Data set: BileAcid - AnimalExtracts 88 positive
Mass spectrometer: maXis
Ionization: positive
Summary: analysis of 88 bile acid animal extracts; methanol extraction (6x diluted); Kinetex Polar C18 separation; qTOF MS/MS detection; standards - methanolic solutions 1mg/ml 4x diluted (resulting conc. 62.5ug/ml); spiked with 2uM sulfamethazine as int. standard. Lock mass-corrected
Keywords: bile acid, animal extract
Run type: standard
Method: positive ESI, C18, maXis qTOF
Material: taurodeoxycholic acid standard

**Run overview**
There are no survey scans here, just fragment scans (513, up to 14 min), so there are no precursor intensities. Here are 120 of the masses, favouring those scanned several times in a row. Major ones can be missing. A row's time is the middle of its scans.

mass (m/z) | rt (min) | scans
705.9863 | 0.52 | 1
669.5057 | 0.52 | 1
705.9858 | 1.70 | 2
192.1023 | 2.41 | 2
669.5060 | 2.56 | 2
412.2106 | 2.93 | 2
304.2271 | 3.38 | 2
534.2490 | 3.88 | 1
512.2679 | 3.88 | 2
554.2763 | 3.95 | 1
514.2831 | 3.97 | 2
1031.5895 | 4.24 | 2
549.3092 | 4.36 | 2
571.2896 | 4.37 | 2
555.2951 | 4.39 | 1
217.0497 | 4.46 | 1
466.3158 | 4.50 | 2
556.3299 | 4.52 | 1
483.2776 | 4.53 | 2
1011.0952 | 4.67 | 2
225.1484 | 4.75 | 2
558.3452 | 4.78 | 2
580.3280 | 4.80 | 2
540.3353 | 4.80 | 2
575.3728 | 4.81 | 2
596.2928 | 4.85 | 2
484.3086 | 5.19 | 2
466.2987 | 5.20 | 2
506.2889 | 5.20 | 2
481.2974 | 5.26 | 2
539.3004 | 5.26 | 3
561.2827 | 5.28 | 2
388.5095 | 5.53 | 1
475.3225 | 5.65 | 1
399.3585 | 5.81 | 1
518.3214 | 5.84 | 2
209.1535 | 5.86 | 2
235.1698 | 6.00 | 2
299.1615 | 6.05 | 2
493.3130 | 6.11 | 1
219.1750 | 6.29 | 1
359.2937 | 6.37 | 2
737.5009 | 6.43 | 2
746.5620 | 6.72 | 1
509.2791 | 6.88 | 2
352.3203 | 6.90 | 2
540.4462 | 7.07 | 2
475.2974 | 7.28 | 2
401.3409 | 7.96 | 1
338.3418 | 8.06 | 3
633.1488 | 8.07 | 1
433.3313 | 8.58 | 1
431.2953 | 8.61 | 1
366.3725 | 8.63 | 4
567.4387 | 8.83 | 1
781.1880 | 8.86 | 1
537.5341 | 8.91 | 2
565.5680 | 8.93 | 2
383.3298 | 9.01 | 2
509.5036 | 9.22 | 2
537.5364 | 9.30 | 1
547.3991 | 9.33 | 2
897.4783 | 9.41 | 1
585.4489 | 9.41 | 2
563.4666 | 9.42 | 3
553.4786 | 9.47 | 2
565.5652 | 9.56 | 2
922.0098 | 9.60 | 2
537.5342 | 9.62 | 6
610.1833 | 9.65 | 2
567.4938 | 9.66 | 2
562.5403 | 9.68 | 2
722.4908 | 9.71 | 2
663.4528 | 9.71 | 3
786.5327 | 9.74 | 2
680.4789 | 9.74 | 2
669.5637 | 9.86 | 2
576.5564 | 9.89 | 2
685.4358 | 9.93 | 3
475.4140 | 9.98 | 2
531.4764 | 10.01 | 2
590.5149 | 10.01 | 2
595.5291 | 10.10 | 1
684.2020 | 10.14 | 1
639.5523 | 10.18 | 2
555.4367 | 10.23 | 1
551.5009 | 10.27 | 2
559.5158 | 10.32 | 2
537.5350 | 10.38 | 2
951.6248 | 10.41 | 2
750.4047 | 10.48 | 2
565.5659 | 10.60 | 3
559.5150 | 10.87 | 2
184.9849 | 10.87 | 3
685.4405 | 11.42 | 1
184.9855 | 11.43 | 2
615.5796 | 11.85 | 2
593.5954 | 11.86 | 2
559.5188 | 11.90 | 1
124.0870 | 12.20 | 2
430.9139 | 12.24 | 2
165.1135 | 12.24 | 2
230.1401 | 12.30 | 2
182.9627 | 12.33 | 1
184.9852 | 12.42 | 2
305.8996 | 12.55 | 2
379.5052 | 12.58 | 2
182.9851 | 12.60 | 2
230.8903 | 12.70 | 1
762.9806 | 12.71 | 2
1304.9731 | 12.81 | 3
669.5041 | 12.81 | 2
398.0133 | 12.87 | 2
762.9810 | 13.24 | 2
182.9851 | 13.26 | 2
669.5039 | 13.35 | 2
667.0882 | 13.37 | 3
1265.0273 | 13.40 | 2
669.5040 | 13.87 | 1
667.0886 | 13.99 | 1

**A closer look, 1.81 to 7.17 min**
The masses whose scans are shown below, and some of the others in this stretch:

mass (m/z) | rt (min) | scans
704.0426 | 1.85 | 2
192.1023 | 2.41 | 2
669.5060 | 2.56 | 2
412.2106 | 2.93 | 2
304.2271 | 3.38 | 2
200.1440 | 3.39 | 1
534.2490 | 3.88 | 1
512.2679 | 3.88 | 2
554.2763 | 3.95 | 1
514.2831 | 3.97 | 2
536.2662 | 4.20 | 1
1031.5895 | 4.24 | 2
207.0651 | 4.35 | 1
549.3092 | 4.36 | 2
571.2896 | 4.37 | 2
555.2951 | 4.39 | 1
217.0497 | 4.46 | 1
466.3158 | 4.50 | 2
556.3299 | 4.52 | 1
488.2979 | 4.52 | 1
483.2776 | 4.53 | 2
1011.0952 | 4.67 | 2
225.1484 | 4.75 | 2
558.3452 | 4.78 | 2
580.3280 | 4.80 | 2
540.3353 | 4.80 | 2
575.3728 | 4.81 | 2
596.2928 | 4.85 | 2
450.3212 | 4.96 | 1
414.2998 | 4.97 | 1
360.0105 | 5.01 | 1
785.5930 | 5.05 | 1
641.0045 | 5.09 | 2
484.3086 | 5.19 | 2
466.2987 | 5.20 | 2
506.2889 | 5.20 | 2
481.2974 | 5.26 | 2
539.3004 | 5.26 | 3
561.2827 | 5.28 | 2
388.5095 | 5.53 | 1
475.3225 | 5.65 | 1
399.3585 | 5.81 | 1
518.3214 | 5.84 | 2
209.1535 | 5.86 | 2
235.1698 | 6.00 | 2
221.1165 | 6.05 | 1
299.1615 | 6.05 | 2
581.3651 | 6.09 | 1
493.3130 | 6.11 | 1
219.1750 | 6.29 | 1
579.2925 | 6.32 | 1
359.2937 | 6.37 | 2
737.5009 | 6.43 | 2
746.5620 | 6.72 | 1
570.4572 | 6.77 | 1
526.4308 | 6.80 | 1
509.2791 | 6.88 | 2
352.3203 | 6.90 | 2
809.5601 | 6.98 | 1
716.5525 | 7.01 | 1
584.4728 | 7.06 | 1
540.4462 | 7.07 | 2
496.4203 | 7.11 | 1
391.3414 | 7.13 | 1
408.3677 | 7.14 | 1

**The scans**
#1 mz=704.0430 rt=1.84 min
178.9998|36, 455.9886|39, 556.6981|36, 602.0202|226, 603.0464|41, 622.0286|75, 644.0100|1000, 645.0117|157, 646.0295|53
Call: Formula: undetermined. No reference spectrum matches.

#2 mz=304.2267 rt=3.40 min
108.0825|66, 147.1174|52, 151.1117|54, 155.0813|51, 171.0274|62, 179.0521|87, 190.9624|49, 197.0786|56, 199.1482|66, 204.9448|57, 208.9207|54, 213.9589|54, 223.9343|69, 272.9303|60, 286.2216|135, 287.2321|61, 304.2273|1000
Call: Ion formula probably C19H30NO2+.

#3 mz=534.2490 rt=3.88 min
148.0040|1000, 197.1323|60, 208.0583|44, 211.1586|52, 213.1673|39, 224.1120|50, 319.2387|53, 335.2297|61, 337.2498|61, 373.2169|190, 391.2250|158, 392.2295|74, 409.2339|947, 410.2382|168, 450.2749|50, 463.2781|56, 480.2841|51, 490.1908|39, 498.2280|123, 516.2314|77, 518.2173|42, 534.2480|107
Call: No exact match. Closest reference: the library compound, CC(CCC(=O)NCCS(=O)(=O)O)C1CCC2C3C(O)CC4CC(=O)CCC4(C)C3CC(O)C12C ([M+Na]+ 536.2652), shifted by -2.0157 (-H2). Likely C26H41NO7S, observed as [M+Na]+. Treat the relationship as a lead only.
Peaks: 534.2480: C26H41NNaO7S+ precursor; 409.2339: C24H34NaO4+; 373.2169: C21H34NaO2S+; 208.0583: C8H11NNaO4+; 148.0040: C2H7NNaO3S+

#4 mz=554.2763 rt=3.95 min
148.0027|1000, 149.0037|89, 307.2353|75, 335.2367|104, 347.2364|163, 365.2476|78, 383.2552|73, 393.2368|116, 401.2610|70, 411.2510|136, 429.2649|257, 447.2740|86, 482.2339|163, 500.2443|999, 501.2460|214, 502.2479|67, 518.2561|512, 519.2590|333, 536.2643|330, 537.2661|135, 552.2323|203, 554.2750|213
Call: Ion formula C26H45NNaO8S+; adduct and structure open. Likely class: Steroids and steroid derivatives.
Peaks: 554.2750: C26H45NNaO8S+ precursor; 536.2643: C26H43NNaO7S+ (H2O lost); 429.2649: C21H42NaO5S+; 383.2552: C23H36NaO3+; 347.2364: C25H31O+

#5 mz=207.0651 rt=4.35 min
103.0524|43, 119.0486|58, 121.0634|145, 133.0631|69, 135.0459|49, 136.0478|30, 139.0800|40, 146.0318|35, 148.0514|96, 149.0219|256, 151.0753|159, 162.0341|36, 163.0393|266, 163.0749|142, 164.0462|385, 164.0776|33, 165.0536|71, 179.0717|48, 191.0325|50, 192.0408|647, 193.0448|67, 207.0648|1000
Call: Level 2: Citropten | C11H10O4 | [M+H]+ | COc1cc(OC)cc2oc(=O)ccc12. Compound class: Phenylpropanoids and polyketides > Coumarins and derivatives.
Peaks: 207.0648: C11H11O4+ precursor; 192.0408: C10H8O4+•; 165.0536: C9H9O3+ (C2H2O lost); 164.0462: C9H8O3+•; 163.0749: C10H11O2+ (CO2 lost); 163.0393: C9H7O3+ (C2H4O lost); 151.0753: C9H11O2+ (C2O2 lost); 148.0514: C9H8O2+•; 119.0486: C8H7O+ (C3H4O3 lost)

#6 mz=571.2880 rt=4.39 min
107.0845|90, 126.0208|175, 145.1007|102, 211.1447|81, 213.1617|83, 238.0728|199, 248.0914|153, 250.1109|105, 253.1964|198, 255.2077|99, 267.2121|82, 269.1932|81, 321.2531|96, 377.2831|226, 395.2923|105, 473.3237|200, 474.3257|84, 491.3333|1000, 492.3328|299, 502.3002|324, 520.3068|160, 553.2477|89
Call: Likely formula C27H48O9S ([M+Na]+, ion C27H48NaO9S+). Likely class: Steroids and steroid derivatives.
Possible structures for C27H48O9S [M+Na]+ (probability): 5beta-scymnol sulfate, CC(CCC(O)C(CO)COS(=O)(=O)O)C1CCC2C3C(O)CC4CC(O)CCC4(C)C3CC(O)C12C (14%); CC(CCCC(C)C1C(O)C(O)C2C1(C)CCC1C3(C)CCC(O)CC3CC(O)C12O)COS(=O)(=O)O (3%); CC(CO)CCCC(C)C1C(O)C(O)C2C1(C)CCC1C3(C)CCC(O)CC3C(OS(=O)(=O)O)CC12O (3%); not listed (80%)
Peaks: 491.3333: C27H48NaO6+ (SO3 lost); 473.3237: C27H46NaO5+ (H2O4S lost); 269.1932: C16H29OS+; 267.2121: C15H32NaS+; 253.1964: C14H30NaS+; 145.1007: C11H13+; 107.0845: C8H11+

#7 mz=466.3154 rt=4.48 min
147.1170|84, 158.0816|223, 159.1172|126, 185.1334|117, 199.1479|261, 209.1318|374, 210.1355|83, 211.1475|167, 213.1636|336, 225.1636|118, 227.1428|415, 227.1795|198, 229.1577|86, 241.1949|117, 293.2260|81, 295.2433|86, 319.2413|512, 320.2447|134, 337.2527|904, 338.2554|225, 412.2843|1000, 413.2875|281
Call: Neutral formula C26H43NO6 ([M+H]+); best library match glycocholic acid, SMILES C12CC(O)C3(C)C(C(C)CCC(=O)NCC(=O)O)CCC3C1C(O)CC1CC(O)CCC12C. The isomer glycohyocholic acid (CC(CCC(=O)NCC(=O)O)C1CCC2C3C(O)C(O)C4CC(O)CCC4(C)C3CCC12C) fits about as well. Class: Lipids and lipid-like molecules > Steroids and steroid derivatives.
Peaks: 412.2843: C26H38NO3+ (3 H2O lost); 337.2527: C24H33O+; 319.2413: C24H31+; 241.1949: C18H25+; 229.1577: C16H21O+; 227.1795: C17H23+; 227.1428: C16H19O+; 225.1636: C17H21+; 213.1636: C16H21+; 211.1475: C16H19+; 209.1318: C16H17+; 199.1479: C15H19+; 185.1334: C14H17+; 159.1172: C12H15+; 158.0816: C7H12NO3+; 147.1170: C11H15+

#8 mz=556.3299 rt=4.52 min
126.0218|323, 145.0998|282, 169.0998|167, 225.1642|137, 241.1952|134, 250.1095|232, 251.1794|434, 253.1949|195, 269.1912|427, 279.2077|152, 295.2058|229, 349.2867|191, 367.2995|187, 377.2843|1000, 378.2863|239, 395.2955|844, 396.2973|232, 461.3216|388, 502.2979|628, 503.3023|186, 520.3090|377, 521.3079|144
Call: Ion formula C29H50NO7S+; adduct and structure open. Likely class: Steroids and steroid derivatives.
Possible structures for C29H49NO7S [M+H]+ (probability): CC(CCCC(C)C1CCC2C3C(O)CC4CC(=O)CCC4(C)C3CC(O)C12C)C(=O)NCCS(=O)(=O)O (in silico) (10%); not listed (90%)
Peaks: 520.3090: C29H46NO5S+ (2 H2O lost); 502.2979: C29H44NO4S+ (3 H2O lost); 395.2955: C27H39O2+; 377.2843: C27H37O+; 367.2995: C26H39O+; 295.2058: C21H27O+; 253.1949: C19H25+; 251.1794: C19H23+; 241.1952: C18H25+; 225.1642: C17H21+; 126.0218: C2H8NO3S+

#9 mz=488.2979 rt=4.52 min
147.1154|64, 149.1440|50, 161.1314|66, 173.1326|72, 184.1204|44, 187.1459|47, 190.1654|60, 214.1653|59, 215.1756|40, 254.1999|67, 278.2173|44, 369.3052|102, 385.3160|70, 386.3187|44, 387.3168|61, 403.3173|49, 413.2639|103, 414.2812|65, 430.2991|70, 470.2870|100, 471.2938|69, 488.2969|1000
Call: Elutes with scan 7, and the two masses fit one molecule, C26H43NO6, as [M+H]+ there and [M+Na]+ here. The ion is then C26H43NNaO6+.

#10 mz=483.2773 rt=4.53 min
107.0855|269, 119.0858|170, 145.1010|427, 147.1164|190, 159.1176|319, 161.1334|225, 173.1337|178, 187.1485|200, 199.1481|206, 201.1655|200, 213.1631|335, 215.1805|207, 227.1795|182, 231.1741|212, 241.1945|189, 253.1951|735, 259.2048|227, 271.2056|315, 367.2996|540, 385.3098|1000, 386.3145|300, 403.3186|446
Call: Likely formula C26H46O8S ([M+H-2H2O]+, ion C26H43O6S+). Likely class: Steroids and steroid derivatives.
Peaks: 385.3098: C26H41O2+ (H2O4S lost); 271.2056: C19H27O+; 259.2048: C18H27O+; 253.1951: C19H25+; 241.1945: C18H25+; 231.1741: C16H23O+; 227.1795: C17H23+; 213.1631: C16H21+; 199.1481: C15H19+; 187.1485: C14H19+; 159.1176: C12H15+; 147.1164: C11H15+; 145.1010: C11H13+; 119.0858: C9H11+; 107.0855: C8H11+

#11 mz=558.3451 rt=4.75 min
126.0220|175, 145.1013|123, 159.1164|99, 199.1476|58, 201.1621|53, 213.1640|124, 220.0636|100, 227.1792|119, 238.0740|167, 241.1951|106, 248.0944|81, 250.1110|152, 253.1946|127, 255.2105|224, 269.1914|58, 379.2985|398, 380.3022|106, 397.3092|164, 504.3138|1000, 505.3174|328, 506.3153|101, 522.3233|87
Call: Ion formula C29H52NO7S+; adduct and structure open. Likely class: Steroids and steroid derivatives.
Peaks: 522.3233: C29H48NO5S+ (2 H2O lost); 504.3138: C29H46NO4S+ (3 H2O lost); 397.3092: C27H41O2+; 379.2985: C27H39O+; 255.2105: C19H27+; 253.1946: C19H25+; 250.1110: C10H20NO4S+; 248.0944: C10H18NO4S+; 241.1951: C18H25+; 238.0740: C8H16NO5S+; 227.1792: C17H23+; 220.0636: C8H14NO4S+; 213.1640: C16H21+; 199.1476: C15H19+; 159.1164: C12H15+; 145.1013: C11H13+; 126.0220: C2H8NO3S+

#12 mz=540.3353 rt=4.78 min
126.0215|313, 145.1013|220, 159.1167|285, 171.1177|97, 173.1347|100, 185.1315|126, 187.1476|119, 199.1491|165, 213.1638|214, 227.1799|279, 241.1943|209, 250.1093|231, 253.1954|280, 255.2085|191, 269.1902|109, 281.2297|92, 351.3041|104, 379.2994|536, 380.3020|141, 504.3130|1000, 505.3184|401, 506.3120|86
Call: Ion formula C29H50NO6S+; adduct and structure open. Likely class: Steroids and steroid derivatives.
Possible structures for C29H51NO7S [M+H-H2O]+ (probability): CC(CCCC(C)C1CCC2C3C(O)CC4CC(O)CCC4(C)C3CC(O)C12C)C(=O)NCCS(=O)(=O)O (30%); CC(CCCC(C)C1CCC2C3C(O)CC4CC(O)CC(O)C4(C)C3CCC12C)C(=O)NCCS(=O)(=O)O (3%); not listed (67%)
Peaks: 504.3130: C29H46NO4S+ (2 H2O lost); 379.2994: C27H39O+; 351.3041: C26H39+; 281.2297: C18H33S+; 269.1902: C19H25O+; 253.1954: C19H25+; 241.1943: C18H25+; 227.1799: C17H23+; 213.1638: C16H21+; 187.1476: C14H19+; 185.1315: C14H17+; 171.1177: C13H15+; 159.1167: C12H15+; 145.1013: C11H13+; 126.0215: C2H8NO3S+

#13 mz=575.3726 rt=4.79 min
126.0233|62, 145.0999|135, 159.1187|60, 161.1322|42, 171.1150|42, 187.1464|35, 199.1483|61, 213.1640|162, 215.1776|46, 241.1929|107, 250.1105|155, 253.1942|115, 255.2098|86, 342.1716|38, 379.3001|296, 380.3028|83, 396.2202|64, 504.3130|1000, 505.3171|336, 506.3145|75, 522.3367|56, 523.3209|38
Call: Likely formula C29H51NO7S ([M+NH4]+, ion C29H55N2O7S+). Likely class: Steroids and steroid derivatives.
Possible structures for C29H51NO7S [M+NH4]+ (probability): CC(CCCC(C)C1CCC2C3C(O)CC4CC(O)CCC4(C)C3CC(O)C12C)C(=O)NCCS(=O)(=O)O (47%); not listed (53%)
Peaks: 506.3145: C25H48NO7S+ (C4H7N lost); 504.3130: C29H46NO4S+; 379.3001: C27H39O+; 255.2098: C19H27+; 253.1942: C19H25+; 250.1105: C10H20NO4S+; 213.1640: C16H21+; 199.1483: C15H19+; 161.1322: C12H17+

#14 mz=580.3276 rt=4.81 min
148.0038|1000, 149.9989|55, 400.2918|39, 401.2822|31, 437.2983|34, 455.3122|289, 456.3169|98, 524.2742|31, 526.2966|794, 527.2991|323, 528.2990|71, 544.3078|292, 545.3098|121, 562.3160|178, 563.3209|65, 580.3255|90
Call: Appears at about the same time as scan 13, and the two masses fit one molecule, C29H51NO7S, as [M+NH4]+ there and [M+Na]+ here. That would make the ion C29H51NNaO7S+.
Peaks: 580.3255: C29H51NNaO7S+ precursor; 562.3160: C29H49NNaO6S+ (H2O lost); 455.3122: C27H44NaO4+; 149.9989: C5H5NNaOS+

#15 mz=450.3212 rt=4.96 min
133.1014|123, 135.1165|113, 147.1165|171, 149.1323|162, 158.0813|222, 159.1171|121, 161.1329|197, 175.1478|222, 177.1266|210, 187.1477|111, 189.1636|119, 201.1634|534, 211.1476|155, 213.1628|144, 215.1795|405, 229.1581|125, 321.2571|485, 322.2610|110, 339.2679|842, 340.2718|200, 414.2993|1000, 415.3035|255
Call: Likely Glycoursodeoxycholic acid, CC(CCC(=O)NCC(=O)O)C1CCC2C3C(O)CC4CC(O)CCC4(C)C3CCC12C (C26H43NO5, [M+H]+). Likely class: Steroids and steroid derivatives.
Possible structures for C26H43NO5 [M+H]+ (probability): Glycoursodeoxycholic acid, CC(CCC(=O)NCC(=O)O)C1CCC2C3C(O)CC4CC(O)CCC4(C)C3CCC12C (84%); glycodeoxycholic acid, CC(CCC(=O)NCC(=O)O)C1CCC2C3CCC4CC(O)CCC4(C)C3CC(O)C12C (3%); not listed (13%)
Peaks: 414.2993: C26H40NO3+ (2 H2O lost); 339.2679: C24H35O+; 321.2571: C24H33+; 229.1581: C16H21O+; 215.1795: C16H23+; 213.1628: C16H21+; 211.1476: C16H19+; 201.1634: C15H21+; 189.1636: C14H21+; 187.1477: C14H19+; 177.1266: C12H17O+; 175.1478: C13H19+; 161.1329: C12H17+; 159.1171: C12H15+; 158.0813: C7H12NO3+ (*C(C)CCC(=O)NCC(=O)O); 149.1323: C11H17+; 147.1165: C11H15+; 135.1165: C10H15+; 133.1014: C10H13+

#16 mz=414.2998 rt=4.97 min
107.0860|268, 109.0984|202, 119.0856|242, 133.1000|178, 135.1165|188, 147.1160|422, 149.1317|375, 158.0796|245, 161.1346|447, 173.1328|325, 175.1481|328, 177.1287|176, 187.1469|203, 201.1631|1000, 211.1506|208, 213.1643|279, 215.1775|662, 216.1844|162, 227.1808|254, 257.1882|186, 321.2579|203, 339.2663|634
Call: Appears at about the same time as scan 15, and the two masses fit one molecule, C26H43NO5, as [M+H]+ there and [M+H-2H2O]+ here. The ion is then C26H40NO3+.

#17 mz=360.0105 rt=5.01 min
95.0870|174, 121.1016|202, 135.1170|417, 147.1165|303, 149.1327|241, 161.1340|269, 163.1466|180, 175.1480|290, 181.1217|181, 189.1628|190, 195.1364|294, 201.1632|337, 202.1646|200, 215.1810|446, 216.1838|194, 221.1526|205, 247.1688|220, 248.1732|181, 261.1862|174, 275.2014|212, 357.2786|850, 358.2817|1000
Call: Low-mass fragments fit 149.1327 C11H17+, 147.1165 C11H15+, 135.1170 C10H15+, 121.1016 C9H13+. Formula: undetermined. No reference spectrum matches.

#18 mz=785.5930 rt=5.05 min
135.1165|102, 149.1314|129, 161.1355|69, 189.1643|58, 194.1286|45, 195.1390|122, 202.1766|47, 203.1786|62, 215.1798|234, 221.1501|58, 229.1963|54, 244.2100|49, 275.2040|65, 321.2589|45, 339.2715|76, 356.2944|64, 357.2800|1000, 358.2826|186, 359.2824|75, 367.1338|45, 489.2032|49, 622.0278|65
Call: Ion formula C48H81O8+; adduct and structure open.

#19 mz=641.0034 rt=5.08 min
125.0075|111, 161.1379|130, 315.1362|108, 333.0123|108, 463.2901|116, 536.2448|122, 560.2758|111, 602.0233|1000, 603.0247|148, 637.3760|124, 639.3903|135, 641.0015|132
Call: Candidate ion formulas, none certain: C18H21Cl2N4NaO14P+, score 0.73. Top candidate: [M+Na]+ of C18H21Cl2N4O14P. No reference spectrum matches.

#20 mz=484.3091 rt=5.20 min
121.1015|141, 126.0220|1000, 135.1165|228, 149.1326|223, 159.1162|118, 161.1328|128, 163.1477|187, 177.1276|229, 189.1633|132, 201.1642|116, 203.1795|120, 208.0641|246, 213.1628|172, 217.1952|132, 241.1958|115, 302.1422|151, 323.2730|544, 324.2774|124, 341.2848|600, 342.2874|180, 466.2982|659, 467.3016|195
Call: Level 2: Taurolithocholic acid | C26H45NO5S | [M+H]+ | CC(CCC(=O)NCCS(=O)(=O)O)C1CCC2C3CCC4CC(O)CCC4(C)C3CCC12C. Class: Lipids and lipid-like molecules > Steroids and steroid derivatives.
Peaks: 466.2982: C26H44NO4S+ (H2O lost); 341.2848: C24H37O+; 323.2730: C24H35+; 302.1422: C14H24NO4S+; 241.1958: C18H25+; 217.1952: C16H25+; 213.1628: C16H21+; 208.0641: C7H14NO4S+ (*C(C)CCC(=O)NCCS(=O)(=O)O); 203.1795: C15H23+; 201.1642: C15H21+; 189.1633: C14H21+; 177.1276: C12H17O+; 163.1477: C12H19+; 161.1328: C12H17+; 159.1162: C12H15+; 149.1326: C11H17+; 135.1165: C10H15+; 126.0220: C2H8NO3S+; 121.1015: C9H13+

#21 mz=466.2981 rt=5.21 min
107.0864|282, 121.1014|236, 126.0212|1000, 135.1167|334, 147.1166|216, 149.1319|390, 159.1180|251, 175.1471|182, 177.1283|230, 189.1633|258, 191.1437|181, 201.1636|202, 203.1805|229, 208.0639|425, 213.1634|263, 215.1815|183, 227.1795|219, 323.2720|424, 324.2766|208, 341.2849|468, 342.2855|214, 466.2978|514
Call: Appears at about the same time as scan 20, and together they fit one molecule, C26H45NO5S, as [M+H]+ there and [M+H-H2O]+ here. The ion is then C26H44NO4S+.
Peaks: 466.2978: C26H44NO4S+ precursor; 341.2849: C24H37O+; 227.1795: C17H23+; 213.1634: C16H21+; 208.0639: C7H14NO4S+; 201.1636: C15H21+; 191.1437: C13H19O+; 189.1633: C14H21+; 177.1283: C12H17O+; 175.1471: C13H19+; 149.1319: C11H17+; 147.1166: C11H15+; 135.1167: C10H15+; 126.0212: C2H8NO3S+; 121.1014: C9H13+; 107.0864: C8H11+

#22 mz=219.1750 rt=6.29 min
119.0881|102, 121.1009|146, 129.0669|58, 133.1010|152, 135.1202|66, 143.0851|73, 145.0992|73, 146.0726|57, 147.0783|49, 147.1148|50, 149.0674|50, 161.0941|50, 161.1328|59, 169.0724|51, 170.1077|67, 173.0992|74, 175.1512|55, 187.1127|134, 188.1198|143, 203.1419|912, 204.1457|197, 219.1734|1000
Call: Low-mass fragments fit 161.1328 C12H17+, 133.1010 C10H13+, 121.1009 C9H13+. Formula: undetermined. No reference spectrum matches.

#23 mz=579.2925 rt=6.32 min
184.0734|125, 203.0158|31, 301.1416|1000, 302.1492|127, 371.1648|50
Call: Ion formula C32H44NaO8+; adduct and structure open.
Peaks: 302.1492: C16H23NaO4+•; 301.1416: C16H22NaO4+

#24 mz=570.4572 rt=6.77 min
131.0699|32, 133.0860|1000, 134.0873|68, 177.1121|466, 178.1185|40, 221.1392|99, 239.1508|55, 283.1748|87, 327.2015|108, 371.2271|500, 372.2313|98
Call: Likely formula C29H60O9 ([M+NH4]+, ion C29H64NO9+). Likely class: Organooxygen compounds.
Possible structures for C29H60O9 [M+NH4]+ (probability): CCCCCCCCCCCC(C)OCCOCCOCCOCCOCCOCCOCCOCCO (27%); CCCCCCCCCCCCCOCCOCCOCCOCCOCCOCCOCCOCCO (18%); not listed (55%)
Peaks: 371.2271: C16H35O9+; 327.2015: C14H31O8+; 283.1748: C12H27O7+; 221.1392: C10H21O5+; 177.1121: C8H17O4+; 133.0860: C6H13O3+

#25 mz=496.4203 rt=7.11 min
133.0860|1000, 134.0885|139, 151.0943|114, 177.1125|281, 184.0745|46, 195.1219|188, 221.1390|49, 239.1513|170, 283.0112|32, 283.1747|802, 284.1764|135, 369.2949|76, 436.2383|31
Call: Likely formula C26H54O7 ([M+NH4]+, ion C26H58NO7+). Likely class: Organooxygen compounds.
Possible structures for C26H54O7 [M+NH4]+ (probability): 3,6,9,12,15,18-Hexaoxadotriacontan-1-ol, CCCCCCCCCCCCCCOCCOCCOCCOCCOCCOCCO (43%); CCCCCCCCCCCCC(C)OCCOCCOCCOCCOCCOCCO (in silico) (7%); not listed (50%)
Peaks: 283.1747: C12H27O7+; 195.1219: C8H19O5+

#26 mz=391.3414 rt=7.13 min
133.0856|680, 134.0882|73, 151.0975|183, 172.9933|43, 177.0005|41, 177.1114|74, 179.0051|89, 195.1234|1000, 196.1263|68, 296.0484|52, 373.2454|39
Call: Tentatively 2-[2-[2-(2-tetradecoxyethoxy)ethoxy]ethoxy]ethanol, CCCCCCCCCCCCCCOCCOCCOCCOCCO or a related isomer (C22H46O5, [M+H]+). Likely class: Organooxygen compounds.
Peaks: 195.1234: C8H19O5+

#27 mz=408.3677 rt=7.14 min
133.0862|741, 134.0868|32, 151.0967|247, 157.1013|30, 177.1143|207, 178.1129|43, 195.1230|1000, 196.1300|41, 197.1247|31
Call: Appears at about the same time as scan 26, and together they fit one molecule, C22H46O5, as [M+H]+ there and [M+NH4]+ here. The ion is then C22H50NO5+.
Possible structures for C22H46O5 [M+NH4]+ (probability): 2-[2-[2-(2-tetradecoxyethoxy)ethoxy]ethoxy]ethanol, CCCCCCCCCCCCCCOCCOCCOCCOCCO (47%); CCCCCCCCCCC(C)CCOCCOCCOCCOCCO (in silico) (3%); not listed (50%)
Peaks: 195.1230: C8H19O5+; 151.0967: C6H15O4+

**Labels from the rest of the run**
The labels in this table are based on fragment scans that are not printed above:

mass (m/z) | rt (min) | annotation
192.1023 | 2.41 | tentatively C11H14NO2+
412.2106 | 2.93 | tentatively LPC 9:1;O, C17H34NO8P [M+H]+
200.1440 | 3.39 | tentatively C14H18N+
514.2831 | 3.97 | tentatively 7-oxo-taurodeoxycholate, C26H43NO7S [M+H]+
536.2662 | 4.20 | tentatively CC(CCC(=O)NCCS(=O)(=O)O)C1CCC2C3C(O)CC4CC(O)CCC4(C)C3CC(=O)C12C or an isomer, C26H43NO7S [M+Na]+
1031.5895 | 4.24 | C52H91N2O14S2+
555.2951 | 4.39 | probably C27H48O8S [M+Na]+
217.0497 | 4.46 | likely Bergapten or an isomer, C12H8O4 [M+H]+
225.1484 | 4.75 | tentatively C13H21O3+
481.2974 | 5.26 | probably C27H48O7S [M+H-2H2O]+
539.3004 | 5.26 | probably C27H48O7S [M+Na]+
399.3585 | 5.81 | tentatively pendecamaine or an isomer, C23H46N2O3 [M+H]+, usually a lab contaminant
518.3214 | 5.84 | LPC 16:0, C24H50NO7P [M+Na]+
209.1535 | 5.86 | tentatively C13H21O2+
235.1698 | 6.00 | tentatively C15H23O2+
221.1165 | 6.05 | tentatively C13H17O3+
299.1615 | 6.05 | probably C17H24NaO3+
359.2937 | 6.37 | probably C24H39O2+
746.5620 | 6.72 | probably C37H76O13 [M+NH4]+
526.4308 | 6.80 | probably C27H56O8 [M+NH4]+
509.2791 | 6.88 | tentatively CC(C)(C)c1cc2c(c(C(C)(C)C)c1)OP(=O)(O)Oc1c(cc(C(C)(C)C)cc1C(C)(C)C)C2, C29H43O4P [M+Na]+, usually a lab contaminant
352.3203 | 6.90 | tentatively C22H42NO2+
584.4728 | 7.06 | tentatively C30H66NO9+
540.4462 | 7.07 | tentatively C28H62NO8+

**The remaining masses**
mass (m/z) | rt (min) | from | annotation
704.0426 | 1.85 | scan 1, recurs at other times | no label (perhaps background, or a peak's tail)
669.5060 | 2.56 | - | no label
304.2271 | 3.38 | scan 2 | tentatively C19H30NO2+
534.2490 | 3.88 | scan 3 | probably C26H41NO7S [M+Na]+
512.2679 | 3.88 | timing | probably [M+H]+ of the molecule that gives 534.2490 (C26H41NO7S)
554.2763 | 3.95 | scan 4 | C26H45NNaO8S+
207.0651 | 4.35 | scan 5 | putatively Citropten, C11H10O4 [M+H]+
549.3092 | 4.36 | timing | probably [M+H]+ of the molecule that gives 571.2896 (C27H48O9S)
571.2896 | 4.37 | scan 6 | probably C27H48O9S [M+Na]+
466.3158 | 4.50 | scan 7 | putatively glycocholic acid or an isomer, C26H43NO6 [M+H]+
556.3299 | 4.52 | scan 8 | C29H50NO7S+
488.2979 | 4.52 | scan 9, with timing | probably [M+Na]+ of the molecule that gives 466.3158 (putatively glycocholic acid or an isomer)
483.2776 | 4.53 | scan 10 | probably C26H46O8S [M+H-2H2O]+
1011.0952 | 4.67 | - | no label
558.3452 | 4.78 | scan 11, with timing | probably [M+H]+ of the molecule that gives 575.3728 (C29H51NO7S)
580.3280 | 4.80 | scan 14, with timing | probably [M+Na]+ of the molecule that gives 575.3728 (C29H51NO7S)
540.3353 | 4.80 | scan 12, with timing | probably [M+H-H2O]+ of the molecule that gives 575.3728 (C29H51NO7S)
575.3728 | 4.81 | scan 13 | probably C29H51NO7S [M+NH4]+
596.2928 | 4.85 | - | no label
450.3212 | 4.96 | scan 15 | likely Glycoursodeoxycholic acid, C26H43NO5 [M+H]+
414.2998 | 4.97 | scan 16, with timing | probably [M+H-2H2O]+ of the molecule that gives 450.3212 (likely Glycoursodeoxycholic acid)
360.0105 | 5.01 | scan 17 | no label
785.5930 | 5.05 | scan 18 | probably C48H81O8+
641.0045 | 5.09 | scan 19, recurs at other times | no label (perhaps background, or a peak's tail)
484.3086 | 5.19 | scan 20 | putatively Taurolithocholic acid, C26H45NO5S [M+H]+
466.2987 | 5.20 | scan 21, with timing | probably [M+H-H2O]+ of the molecule that gives 484.3086 (putatively Taurolithocholic acid)
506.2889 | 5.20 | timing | probably [M+Na]+ of the molecule that gives 484.3086 (putatively Taurolithocholic acid)
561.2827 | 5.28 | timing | probably [M+2Na-H]+ of the molecule that gives 539.3004 (C27H48O7S)
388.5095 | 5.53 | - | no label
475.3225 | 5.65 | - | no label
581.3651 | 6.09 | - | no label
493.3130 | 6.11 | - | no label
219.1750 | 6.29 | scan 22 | no label
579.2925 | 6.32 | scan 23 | C32H44NaO8+
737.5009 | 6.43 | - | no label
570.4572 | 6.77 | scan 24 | probably C29H60O9 [M+NH4]+
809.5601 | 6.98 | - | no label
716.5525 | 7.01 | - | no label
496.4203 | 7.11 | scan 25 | probably C26H54O7 [M+NH4]+
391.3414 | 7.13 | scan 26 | tentatively 2-[2-[2-(2-tetradecoxyethoxy)ethoxy]ethoxy]ethanol or an isomer, C22H46O5 [M+H]+, usually a lab contaminant
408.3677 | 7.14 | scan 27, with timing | probably [M+NH4]+ of the molecule that gives 391.3414 (C22H46O5), usually a lab contaminant

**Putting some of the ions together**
- At 3.88 min, 2 masses probably come from one molecule, C26H41NO7S: 534.2490 [M+Na]+ and 512.2679 [M+H]+.
- At 4.37 min, 2 masses probably come from one molecule, C27H48O9S: 571.2896 [M+Na]+ and 549.3092 [M+H]+.
- At 4.50 min, 2 masses probably come from one molecule, putatively glycocholic acid or an isomer (C26H43NO6): 466.3158 [M+H]+ and 488.2979 [M+Na]+.
- At 4.81 min, 4 masses probably come from one molecule, C29H51NO7S: 575.3728 [M+NH4]+, 558.3452 [M+H]+, 580.3280 [M+Na]+ and 540.3353 [M+H-H2O]+.
- At 4.96 min, 2 masses probably come from one molecule, likely Glycoursodeoxycholic acid (C26H43NO5): 450.3212 [M+H]+ and 414.2998 [M+H-2H2O]+.
- At 5.19 min, 3 masses probably come from one molecule, putatively Taurolithocholic acid (C26H45NO5S): 484.3086 [M+H]+, 506.2889 [M+Na]+ and 466.2987 [M+H-H2O]+.
- At 5.26 min, 2 masses probably come from one molecule, C27H48O7S: 539.3004 [M+Na]+ and 561.2827 [M+2Na-H]+.
- At 7.13 min, 2 masses probably come from one molecule, tentatively 2-[2-[2-(2-tetradecoxyethoxy)ethoxy]ethoxy]ethanol or an isomer (C22H46O5), usually a lab contaminant: 391.3414 [M+H]+ and 408.3677 [M+NH4]+.